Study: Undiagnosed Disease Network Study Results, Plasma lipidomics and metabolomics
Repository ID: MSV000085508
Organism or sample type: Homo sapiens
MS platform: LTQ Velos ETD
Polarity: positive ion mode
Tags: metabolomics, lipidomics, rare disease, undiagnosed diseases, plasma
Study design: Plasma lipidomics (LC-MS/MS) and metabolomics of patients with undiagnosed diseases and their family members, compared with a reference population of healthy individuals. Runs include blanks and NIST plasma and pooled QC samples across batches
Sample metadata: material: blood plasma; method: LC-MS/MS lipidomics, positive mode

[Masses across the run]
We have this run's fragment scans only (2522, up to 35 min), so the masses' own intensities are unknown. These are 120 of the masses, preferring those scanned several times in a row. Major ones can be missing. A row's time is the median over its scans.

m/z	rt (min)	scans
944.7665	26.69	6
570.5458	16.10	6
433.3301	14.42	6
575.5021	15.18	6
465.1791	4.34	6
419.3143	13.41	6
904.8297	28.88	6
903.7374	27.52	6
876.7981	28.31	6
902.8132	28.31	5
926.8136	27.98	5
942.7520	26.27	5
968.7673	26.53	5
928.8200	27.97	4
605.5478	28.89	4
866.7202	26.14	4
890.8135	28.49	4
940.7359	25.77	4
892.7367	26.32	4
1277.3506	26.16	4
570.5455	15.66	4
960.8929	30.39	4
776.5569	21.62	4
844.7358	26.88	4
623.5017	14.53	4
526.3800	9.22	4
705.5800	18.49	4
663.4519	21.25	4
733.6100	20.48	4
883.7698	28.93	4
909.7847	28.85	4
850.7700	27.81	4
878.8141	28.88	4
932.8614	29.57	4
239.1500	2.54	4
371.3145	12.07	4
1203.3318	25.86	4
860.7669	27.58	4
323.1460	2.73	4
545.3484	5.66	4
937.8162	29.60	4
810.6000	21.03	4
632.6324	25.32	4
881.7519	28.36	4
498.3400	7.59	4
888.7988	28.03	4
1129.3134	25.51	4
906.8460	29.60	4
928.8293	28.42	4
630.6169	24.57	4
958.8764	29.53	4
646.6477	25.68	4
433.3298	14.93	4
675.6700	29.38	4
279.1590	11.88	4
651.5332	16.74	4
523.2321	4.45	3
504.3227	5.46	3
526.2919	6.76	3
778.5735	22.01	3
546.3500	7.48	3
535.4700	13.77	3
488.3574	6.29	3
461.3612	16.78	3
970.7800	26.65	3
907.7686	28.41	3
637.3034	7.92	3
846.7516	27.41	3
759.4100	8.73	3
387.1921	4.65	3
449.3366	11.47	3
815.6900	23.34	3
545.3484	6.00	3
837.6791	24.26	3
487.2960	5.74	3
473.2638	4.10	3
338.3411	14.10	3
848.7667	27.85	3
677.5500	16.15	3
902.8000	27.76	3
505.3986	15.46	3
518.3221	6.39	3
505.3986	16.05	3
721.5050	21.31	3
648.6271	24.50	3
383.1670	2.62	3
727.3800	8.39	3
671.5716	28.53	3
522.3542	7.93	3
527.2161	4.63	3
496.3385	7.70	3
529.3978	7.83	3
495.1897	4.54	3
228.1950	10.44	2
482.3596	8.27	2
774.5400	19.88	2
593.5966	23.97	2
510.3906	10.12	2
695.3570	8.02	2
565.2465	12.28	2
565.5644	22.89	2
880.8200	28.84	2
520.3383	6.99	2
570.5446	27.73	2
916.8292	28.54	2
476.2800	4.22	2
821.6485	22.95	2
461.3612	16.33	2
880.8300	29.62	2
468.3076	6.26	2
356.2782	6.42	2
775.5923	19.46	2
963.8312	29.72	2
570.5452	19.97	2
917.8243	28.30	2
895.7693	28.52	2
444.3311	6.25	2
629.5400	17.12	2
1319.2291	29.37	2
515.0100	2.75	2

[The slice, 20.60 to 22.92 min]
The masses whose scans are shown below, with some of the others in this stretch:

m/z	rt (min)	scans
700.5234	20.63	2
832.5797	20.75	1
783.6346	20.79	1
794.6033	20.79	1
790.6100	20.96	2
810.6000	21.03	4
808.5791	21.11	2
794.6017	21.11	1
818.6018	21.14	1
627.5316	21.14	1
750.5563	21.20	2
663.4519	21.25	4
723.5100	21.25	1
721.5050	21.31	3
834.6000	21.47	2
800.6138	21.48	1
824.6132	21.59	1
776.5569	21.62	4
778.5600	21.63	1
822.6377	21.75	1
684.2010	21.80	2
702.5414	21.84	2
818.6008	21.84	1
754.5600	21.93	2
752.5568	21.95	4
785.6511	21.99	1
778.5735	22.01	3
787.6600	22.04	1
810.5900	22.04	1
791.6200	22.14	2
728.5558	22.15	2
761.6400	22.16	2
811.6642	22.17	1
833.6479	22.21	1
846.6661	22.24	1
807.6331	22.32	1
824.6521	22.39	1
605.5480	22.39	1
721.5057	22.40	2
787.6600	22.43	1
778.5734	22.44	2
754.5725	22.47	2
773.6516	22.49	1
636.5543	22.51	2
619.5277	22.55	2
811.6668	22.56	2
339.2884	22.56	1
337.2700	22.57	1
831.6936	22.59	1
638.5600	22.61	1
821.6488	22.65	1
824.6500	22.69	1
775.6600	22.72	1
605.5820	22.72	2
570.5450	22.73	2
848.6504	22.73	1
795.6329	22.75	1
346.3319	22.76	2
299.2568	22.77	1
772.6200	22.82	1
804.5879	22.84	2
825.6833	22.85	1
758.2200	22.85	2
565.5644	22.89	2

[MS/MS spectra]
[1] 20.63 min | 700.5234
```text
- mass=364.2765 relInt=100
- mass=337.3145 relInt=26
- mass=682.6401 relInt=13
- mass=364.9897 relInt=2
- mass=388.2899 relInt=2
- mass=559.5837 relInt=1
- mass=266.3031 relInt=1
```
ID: Ion formula probably C39H75NO7P+. Confidence 0.84. Likely class: Glycerophospholipids. A better scan would help confirm this.

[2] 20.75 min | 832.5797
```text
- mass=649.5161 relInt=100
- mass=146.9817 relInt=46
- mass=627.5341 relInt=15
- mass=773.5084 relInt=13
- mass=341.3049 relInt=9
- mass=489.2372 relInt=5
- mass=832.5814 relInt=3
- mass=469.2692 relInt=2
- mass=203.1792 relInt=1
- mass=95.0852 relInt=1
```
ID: A weak lead: PC 38:4, C46H84NO8P, [M+Na]+. Confidence 0.50.
Peak assignments: 146.9817: C2H5NaO4P+; 341.3049: C21H41O3+; 489.2372: C25H39NaO6P+; 627.5341: C41H71O4+; 773.5084: C43H75NaO8P+ (loss of C3H9N); 832.5814: precursor

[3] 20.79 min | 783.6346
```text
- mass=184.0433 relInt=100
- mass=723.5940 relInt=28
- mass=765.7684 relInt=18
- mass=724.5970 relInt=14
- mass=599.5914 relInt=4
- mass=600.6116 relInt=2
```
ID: Probably SM 40:3;O2, C45H87N2O6P, as [M+H]+. A better scan would help confirm this. Confidence 0.86.
Peak assignments: 723.5940: C43H82NO5P+•

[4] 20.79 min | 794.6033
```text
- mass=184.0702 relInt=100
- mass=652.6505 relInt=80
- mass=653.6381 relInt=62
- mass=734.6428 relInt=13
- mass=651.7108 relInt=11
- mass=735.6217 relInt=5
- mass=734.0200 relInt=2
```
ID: Ion formula probably C46H85NO7P+.

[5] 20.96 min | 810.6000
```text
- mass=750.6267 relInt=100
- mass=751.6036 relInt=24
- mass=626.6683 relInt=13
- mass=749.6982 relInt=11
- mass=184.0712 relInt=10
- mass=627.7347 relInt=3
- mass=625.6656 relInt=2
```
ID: Ion formula probably C46H85NO8P+. A better scan would help confirm this.

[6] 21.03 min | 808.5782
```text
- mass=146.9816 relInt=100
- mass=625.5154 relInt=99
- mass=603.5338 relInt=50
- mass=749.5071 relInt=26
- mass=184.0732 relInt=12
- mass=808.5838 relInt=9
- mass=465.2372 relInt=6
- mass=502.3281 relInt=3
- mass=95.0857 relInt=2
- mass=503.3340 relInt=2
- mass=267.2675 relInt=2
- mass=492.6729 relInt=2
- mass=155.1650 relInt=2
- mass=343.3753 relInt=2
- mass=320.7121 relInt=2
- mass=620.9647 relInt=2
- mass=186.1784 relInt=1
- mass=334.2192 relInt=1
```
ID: Ion formula probably C44H84NNaO8P+. Confidence 0.77. Likely class: Glycerophospholipids.
Peak assignments: 146.9816: C2H5NaO4P+; 465.2372: C23H39NaO6P+; 749.5071: C41H75NaO8P+ (loss of C3H9N); 808.5838: precursor

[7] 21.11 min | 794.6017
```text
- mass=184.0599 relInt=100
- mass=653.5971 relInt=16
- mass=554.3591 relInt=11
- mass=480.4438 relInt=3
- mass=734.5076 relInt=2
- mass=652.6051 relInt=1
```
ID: A weak lead: PC O-38:5, C46H84NO7P, [M+H]+. Confidence 0.59.
Peak assignments: 184.0599: C8H10NO4+; 554.3591: C30H53NO6P+; 653.5971: C41H82O3P+ (loss of C5H3NO4)

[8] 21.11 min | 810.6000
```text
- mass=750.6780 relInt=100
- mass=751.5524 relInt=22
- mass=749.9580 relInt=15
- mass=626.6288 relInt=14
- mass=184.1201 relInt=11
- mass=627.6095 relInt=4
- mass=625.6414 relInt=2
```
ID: Ion formula probably C46H85NO8P+. A better scan would help confirm this. Much of the strong signal is not assigned to this ion.

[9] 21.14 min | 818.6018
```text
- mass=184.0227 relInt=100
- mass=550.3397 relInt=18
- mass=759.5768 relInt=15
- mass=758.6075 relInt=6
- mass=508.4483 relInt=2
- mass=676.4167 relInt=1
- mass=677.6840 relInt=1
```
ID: Ion formula probably C48H85NO7P+. A better scan would help confirm this.

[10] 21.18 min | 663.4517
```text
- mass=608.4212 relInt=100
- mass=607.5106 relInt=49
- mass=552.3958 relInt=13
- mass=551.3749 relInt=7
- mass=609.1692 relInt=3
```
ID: Ion formula C42H64O4P+; adduct and structure open. A better scan would help confirm this.

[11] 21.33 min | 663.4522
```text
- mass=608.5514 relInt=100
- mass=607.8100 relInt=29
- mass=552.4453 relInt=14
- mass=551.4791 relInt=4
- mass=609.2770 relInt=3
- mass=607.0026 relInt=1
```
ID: Ion formula C42H64O4P+; adduct and structure open. A better scan would help confirm this. Much of the strong signal is not assigned to this ion.

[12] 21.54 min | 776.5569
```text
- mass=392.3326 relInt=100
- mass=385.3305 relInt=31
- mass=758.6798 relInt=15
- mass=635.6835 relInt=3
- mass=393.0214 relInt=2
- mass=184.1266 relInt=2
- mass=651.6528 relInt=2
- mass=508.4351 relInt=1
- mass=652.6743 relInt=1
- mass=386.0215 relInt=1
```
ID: Ion formula C45H79NO7P+; adduct and structure open. A better scan would help confirm this.

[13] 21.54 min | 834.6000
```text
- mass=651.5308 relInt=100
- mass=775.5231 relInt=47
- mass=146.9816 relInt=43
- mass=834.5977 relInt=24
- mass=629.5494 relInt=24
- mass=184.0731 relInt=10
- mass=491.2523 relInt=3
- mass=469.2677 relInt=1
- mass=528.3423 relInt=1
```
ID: Ion formula probably C46H86NNaO8P+. Confidence 0.59. Likely class: Glycerophospholipids.
Peak assignments: 146.9816: C2H5NaO4P+; 775.5231: C43H77NaO8P+ (loss of C3H9N); 834.5977: precursor

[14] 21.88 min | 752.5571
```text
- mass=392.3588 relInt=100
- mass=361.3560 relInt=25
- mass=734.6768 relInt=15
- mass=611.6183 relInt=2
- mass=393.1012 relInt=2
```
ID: Ion formula C43H79NO7P+; adduct and structure open. A better scan would help confirm this.

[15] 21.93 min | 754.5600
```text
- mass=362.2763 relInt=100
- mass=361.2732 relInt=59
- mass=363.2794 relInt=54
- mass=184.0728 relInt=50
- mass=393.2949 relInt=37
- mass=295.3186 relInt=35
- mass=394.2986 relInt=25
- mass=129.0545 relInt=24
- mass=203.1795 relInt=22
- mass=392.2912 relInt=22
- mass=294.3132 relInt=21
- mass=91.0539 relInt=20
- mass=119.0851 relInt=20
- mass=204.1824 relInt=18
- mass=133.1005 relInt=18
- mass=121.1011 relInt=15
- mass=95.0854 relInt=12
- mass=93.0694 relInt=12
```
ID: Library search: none. No confident formula. Small ions: 133.1005 C10H13+, 129.0545 C6H9O3+, 121.1011 C9H13+, 119.0851 C9H11+, 95.0854 C7H11+, 93.0694 C7H9+, 91.0539 C7H7+.

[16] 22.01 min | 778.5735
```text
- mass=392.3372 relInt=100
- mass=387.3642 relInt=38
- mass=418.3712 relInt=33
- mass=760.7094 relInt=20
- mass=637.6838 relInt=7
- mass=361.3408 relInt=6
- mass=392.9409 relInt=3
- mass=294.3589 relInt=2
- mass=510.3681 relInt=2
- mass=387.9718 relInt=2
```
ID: Ion formula C45H81NO7P+; adduct and structure open. A better scan would help confirm this.

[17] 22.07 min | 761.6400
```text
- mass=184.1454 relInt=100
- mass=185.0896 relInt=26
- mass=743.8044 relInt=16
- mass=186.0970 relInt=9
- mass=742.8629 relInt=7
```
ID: Ion formula probably C43H88N2O6P+. What was isolated is the M+2 isotope of that ion. Confidence 0.54.

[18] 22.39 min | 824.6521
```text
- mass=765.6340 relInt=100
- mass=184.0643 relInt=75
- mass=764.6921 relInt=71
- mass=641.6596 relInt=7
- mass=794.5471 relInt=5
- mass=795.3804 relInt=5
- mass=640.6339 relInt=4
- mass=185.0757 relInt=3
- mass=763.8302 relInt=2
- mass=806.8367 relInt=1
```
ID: Ion formula C48H91NO7P+; adduct and structure open. A better scan would help confirm this.

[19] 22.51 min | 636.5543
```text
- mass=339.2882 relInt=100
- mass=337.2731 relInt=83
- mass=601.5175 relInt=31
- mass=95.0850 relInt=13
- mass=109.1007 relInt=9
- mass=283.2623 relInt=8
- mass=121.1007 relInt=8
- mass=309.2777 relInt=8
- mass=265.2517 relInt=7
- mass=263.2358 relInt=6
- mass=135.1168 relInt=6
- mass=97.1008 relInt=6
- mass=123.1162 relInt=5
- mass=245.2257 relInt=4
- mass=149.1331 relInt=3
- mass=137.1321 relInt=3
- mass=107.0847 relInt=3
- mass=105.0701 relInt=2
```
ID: The fragments point to diacylglycerol: DG 18:1_18:2, C39H70O5, [M+NH4]+.
Peak assignments: 95.0850: C7H11+; 97.1008: C7H13+; 109.1007: C8H13+; 121.1007: C9H13+; 123.1162: C9H15+; 135.1168: C10H15+; 245.2257: C18H29+; 263.2358: C18H31O+; 265.2517: C18H33O+; 283.2623: C18H35O2+; 309.2777: C20H37O2+; 337.2731: C21H37O3+; 339.2882: C21H39O3+; 601.5175: C39H69O4+ (loss of H2O + NH3)

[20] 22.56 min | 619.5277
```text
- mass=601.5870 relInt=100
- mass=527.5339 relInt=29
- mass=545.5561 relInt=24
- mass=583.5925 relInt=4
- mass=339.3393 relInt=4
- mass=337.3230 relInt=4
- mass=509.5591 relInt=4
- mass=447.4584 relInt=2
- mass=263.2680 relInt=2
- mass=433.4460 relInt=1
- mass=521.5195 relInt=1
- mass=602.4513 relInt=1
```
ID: Elutes with scan 19, and together they fit one molecule, C39H70O5, as [M+NH4]+ there and [M+H]+ here. The ion is then C39H71O5+.

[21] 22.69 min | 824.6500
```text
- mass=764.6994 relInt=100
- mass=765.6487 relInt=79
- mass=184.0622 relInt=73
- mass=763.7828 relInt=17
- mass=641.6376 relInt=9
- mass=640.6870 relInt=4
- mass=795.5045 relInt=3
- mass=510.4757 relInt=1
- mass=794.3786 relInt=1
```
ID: Ion formula probably C48H91NO7P+. A better scan would help confirm this.

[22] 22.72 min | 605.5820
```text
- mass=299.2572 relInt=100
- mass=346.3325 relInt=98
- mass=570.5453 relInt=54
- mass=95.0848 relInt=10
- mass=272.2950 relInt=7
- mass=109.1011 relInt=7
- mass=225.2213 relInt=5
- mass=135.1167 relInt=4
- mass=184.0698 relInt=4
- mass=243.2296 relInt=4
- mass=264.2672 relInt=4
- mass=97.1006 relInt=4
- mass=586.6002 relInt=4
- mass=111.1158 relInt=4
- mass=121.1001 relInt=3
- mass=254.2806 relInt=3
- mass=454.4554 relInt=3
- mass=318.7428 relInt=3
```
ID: Likely inorganic or metal-containing ion. A better scan would help confirm this. Confidence 0.78.

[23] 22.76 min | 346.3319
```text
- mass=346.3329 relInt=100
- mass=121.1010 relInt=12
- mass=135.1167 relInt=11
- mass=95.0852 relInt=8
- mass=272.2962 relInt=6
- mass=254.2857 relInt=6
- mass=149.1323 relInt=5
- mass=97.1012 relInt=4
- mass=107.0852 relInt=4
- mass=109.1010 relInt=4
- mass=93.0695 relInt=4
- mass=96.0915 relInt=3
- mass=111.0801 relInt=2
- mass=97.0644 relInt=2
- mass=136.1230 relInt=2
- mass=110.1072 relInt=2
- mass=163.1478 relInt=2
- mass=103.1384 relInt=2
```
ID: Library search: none. Candidate ion formulas, none certain: C20H44NO3+, score 0.15. Small ions: 135.1167 C10H15+, 121.1010 C9H13+, 111.0801 C7H11O+, 109.1010 C8H13+, 107.0852 C8H11+, 97.1012 C7H13+, 97.0644 C6H9O+, 95.0852 C7H11+, 93.0695 C7H9+.

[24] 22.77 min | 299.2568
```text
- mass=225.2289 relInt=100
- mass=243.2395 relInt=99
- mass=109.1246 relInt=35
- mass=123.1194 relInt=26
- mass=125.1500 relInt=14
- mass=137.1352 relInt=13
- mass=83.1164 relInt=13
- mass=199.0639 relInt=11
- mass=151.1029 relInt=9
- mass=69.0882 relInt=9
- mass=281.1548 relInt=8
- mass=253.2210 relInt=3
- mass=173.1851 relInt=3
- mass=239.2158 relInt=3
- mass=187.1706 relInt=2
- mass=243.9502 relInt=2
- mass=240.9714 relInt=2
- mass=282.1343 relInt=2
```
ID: Ion formula probably C18H35O3+. A better scan would help confirm this. Much of the strong signal is not assigned to this ion.

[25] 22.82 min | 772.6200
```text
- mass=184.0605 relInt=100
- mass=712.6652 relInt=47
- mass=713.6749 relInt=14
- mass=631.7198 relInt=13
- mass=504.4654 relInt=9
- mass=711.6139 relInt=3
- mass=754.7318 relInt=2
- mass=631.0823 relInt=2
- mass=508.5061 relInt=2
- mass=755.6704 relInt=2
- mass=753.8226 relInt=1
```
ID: Probably PC O-36:2, C44H86NO7P, as [M+H]+. A better scan would help confirm this. Confidence 0.79.
Peak assignments: 184.0605: C8H10NO4+

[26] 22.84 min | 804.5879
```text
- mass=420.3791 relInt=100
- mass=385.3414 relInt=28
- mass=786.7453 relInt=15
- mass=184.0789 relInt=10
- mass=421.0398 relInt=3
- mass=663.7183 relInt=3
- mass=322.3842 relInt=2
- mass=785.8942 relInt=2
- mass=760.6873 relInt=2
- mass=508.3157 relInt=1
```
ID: Ion formula C47H83NO7P+; adduct and structure open. A better scan would help confirm this.

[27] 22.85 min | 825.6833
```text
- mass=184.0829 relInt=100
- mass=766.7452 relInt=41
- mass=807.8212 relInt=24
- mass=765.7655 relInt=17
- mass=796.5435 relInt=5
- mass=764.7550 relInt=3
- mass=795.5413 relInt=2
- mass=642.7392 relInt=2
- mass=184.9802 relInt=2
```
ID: Probably SM 43:3;O2, C48H93N2O6P, as [M+H]+. A better scan would help confirm this. Confidence 0.83.
Peak assignments: 184.0829: C8H12N2O3+•

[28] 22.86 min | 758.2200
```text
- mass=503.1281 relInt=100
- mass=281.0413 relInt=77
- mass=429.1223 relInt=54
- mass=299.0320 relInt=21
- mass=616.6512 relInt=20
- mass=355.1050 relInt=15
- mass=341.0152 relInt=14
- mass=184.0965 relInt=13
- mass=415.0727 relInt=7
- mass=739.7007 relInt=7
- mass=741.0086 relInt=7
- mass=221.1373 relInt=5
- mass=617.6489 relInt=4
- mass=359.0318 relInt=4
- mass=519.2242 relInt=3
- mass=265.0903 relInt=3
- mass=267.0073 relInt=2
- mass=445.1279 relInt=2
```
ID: Likely siloxane background ion. A better scan would help confirm this. Confidence 0.93.

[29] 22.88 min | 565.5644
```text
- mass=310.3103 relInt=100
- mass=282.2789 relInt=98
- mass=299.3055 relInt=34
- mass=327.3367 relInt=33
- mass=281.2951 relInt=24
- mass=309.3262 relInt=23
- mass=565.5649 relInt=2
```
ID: Likely N-[2-(hexadecanoylamino)ethyl]octadecanamide, CCCCCCCCCCCCCCCCCC(=O)NCCNC(=O)CCCCCCCCCCCCCCC or a close isomer (C36H72N2O2, [M+H]+). Confidence 0.73. Likely class: Fatty Acyls.
Peak assignments: 281.2951: C18H37N2+; 282.2789: C18H36NO+; 299.3055: C18H39N2O+; 309.3262: C20H41N2+; 310.3103: C20H40NO+; 327.3367: C20H43N2O+; 565.5649: precursor

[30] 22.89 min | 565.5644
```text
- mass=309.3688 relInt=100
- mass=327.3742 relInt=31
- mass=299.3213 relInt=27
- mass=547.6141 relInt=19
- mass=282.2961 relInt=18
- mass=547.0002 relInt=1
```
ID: Ion formula C36H73N2O2+; adduct and structure open. A better scan would help confirm this. Much of the strong signal is not assigned to this ion.

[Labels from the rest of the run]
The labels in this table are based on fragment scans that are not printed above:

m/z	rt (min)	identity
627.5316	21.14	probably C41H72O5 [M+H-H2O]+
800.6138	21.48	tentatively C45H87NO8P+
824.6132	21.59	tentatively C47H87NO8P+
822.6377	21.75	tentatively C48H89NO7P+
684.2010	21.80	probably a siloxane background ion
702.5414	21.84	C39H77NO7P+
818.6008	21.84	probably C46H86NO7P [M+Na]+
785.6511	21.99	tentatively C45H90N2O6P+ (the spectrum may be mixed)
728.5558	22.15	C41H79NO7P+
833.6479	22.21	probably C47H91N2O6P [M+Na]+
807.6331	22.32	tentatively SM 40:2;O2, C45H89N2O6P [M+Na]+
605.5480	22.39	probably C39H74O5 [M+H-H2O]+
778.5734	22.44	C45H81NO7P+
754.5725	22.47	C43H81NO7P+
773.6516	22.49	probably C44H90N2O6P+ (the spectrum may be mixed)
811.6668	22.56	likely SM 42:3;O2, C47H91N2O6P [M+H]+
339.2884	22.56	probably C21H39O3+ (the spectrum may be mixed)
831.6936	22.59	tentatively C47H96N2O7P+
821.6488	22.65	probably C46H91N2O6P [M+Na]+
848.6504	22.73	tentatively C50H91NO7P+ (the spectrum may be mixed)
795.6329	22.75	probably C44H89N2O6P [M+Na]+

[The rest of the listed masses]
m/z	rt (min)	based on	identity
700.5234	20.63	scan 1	tentatively C39H75NO7P+
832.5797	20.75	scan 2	tentatively PC 38:4, C46H84NO8P [M+Na]+
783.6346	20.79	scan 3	likely SM 40:3;O2, C45H87N2O6P [M+H]+
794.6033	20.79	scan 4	tentatively C46H85NO7P+
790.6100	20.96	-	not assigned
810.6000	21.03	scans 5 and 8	tentatively C46H85NO8P+
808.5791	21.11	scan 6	tentatively C44H84NNaO8P+
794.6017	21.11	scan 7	tentatively PC O-38:5, C46H84NO7P [M+H]+
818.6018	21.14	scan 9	tentatively C48H85NO7P+
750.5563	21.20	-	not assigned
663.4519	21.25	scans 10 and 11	probably C42H64O4P+
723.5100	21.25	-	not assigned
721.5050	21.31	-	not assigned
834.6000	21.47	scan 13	tentatively C46H86NNaO8P+
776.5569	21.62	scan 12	probably C45H79NO7P+
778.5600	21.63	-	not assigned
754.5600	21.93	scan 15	not assigned
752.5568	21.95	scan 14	probably C43H79NO7P+
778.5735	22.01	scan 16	probably C45H81NO7P+
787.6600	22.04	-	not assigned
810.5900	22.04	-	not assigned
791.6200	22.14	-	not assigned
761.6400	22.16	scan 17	perhaps an isotope peak of C43H88N2O6P+
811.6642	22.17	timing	probably [M+H]+ of the molecule that gives 833.6479 (C47H91N2O6P)
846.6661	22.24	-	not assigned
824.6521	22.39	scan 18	probably C48H91NO7P+
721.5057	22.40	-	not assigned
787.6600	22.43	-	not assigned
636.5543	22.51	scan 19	DG 18:1_18:2, C39H70O5 [M+NH4]+
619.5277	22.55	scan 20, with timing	probably [M+H]+ of the molecule that gives 636.5543 (DG 18:1_18:2)
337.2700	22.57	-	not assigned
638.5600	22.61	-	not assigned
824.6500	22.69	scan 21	tentatively C48H91NO7P+
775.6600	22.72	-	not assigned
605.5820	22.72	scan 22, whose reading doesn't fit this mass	not assigned
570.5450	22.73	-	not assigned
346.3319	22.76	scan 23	not assigned
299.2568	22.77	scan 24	tentatively C18H35O3+ (the spectrum may be mixed)
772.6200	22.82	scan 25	likely PC O-36:2, C44H86NO7P [M+H]+
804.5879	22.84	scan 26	probably C47H83NO7P+
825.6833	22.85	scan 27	likely SM 43:3;O2, C48H93N2O6P [M+H]+
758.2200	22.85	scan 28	probably a siloxane background ion
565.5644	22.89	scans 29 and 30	likely N-[2-(hexadecanoylamino)ethyl]octadecanamide or an isomer, C36H72N2O2 [M+H]+, usually a lab contaminant

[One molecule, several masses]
- At 22.21 min, 2 masses probably come from one molecule, C47H91N2O6P: 833.6479 [M+Na]+ and 811.6642 [M+H]+.
- At 22.51 min, 2 masses probably come from one molecule, DG 18:1_18:2 (C39H70O5): 636.5543 [M+NH4]+ and 619.5277 [M+H]+.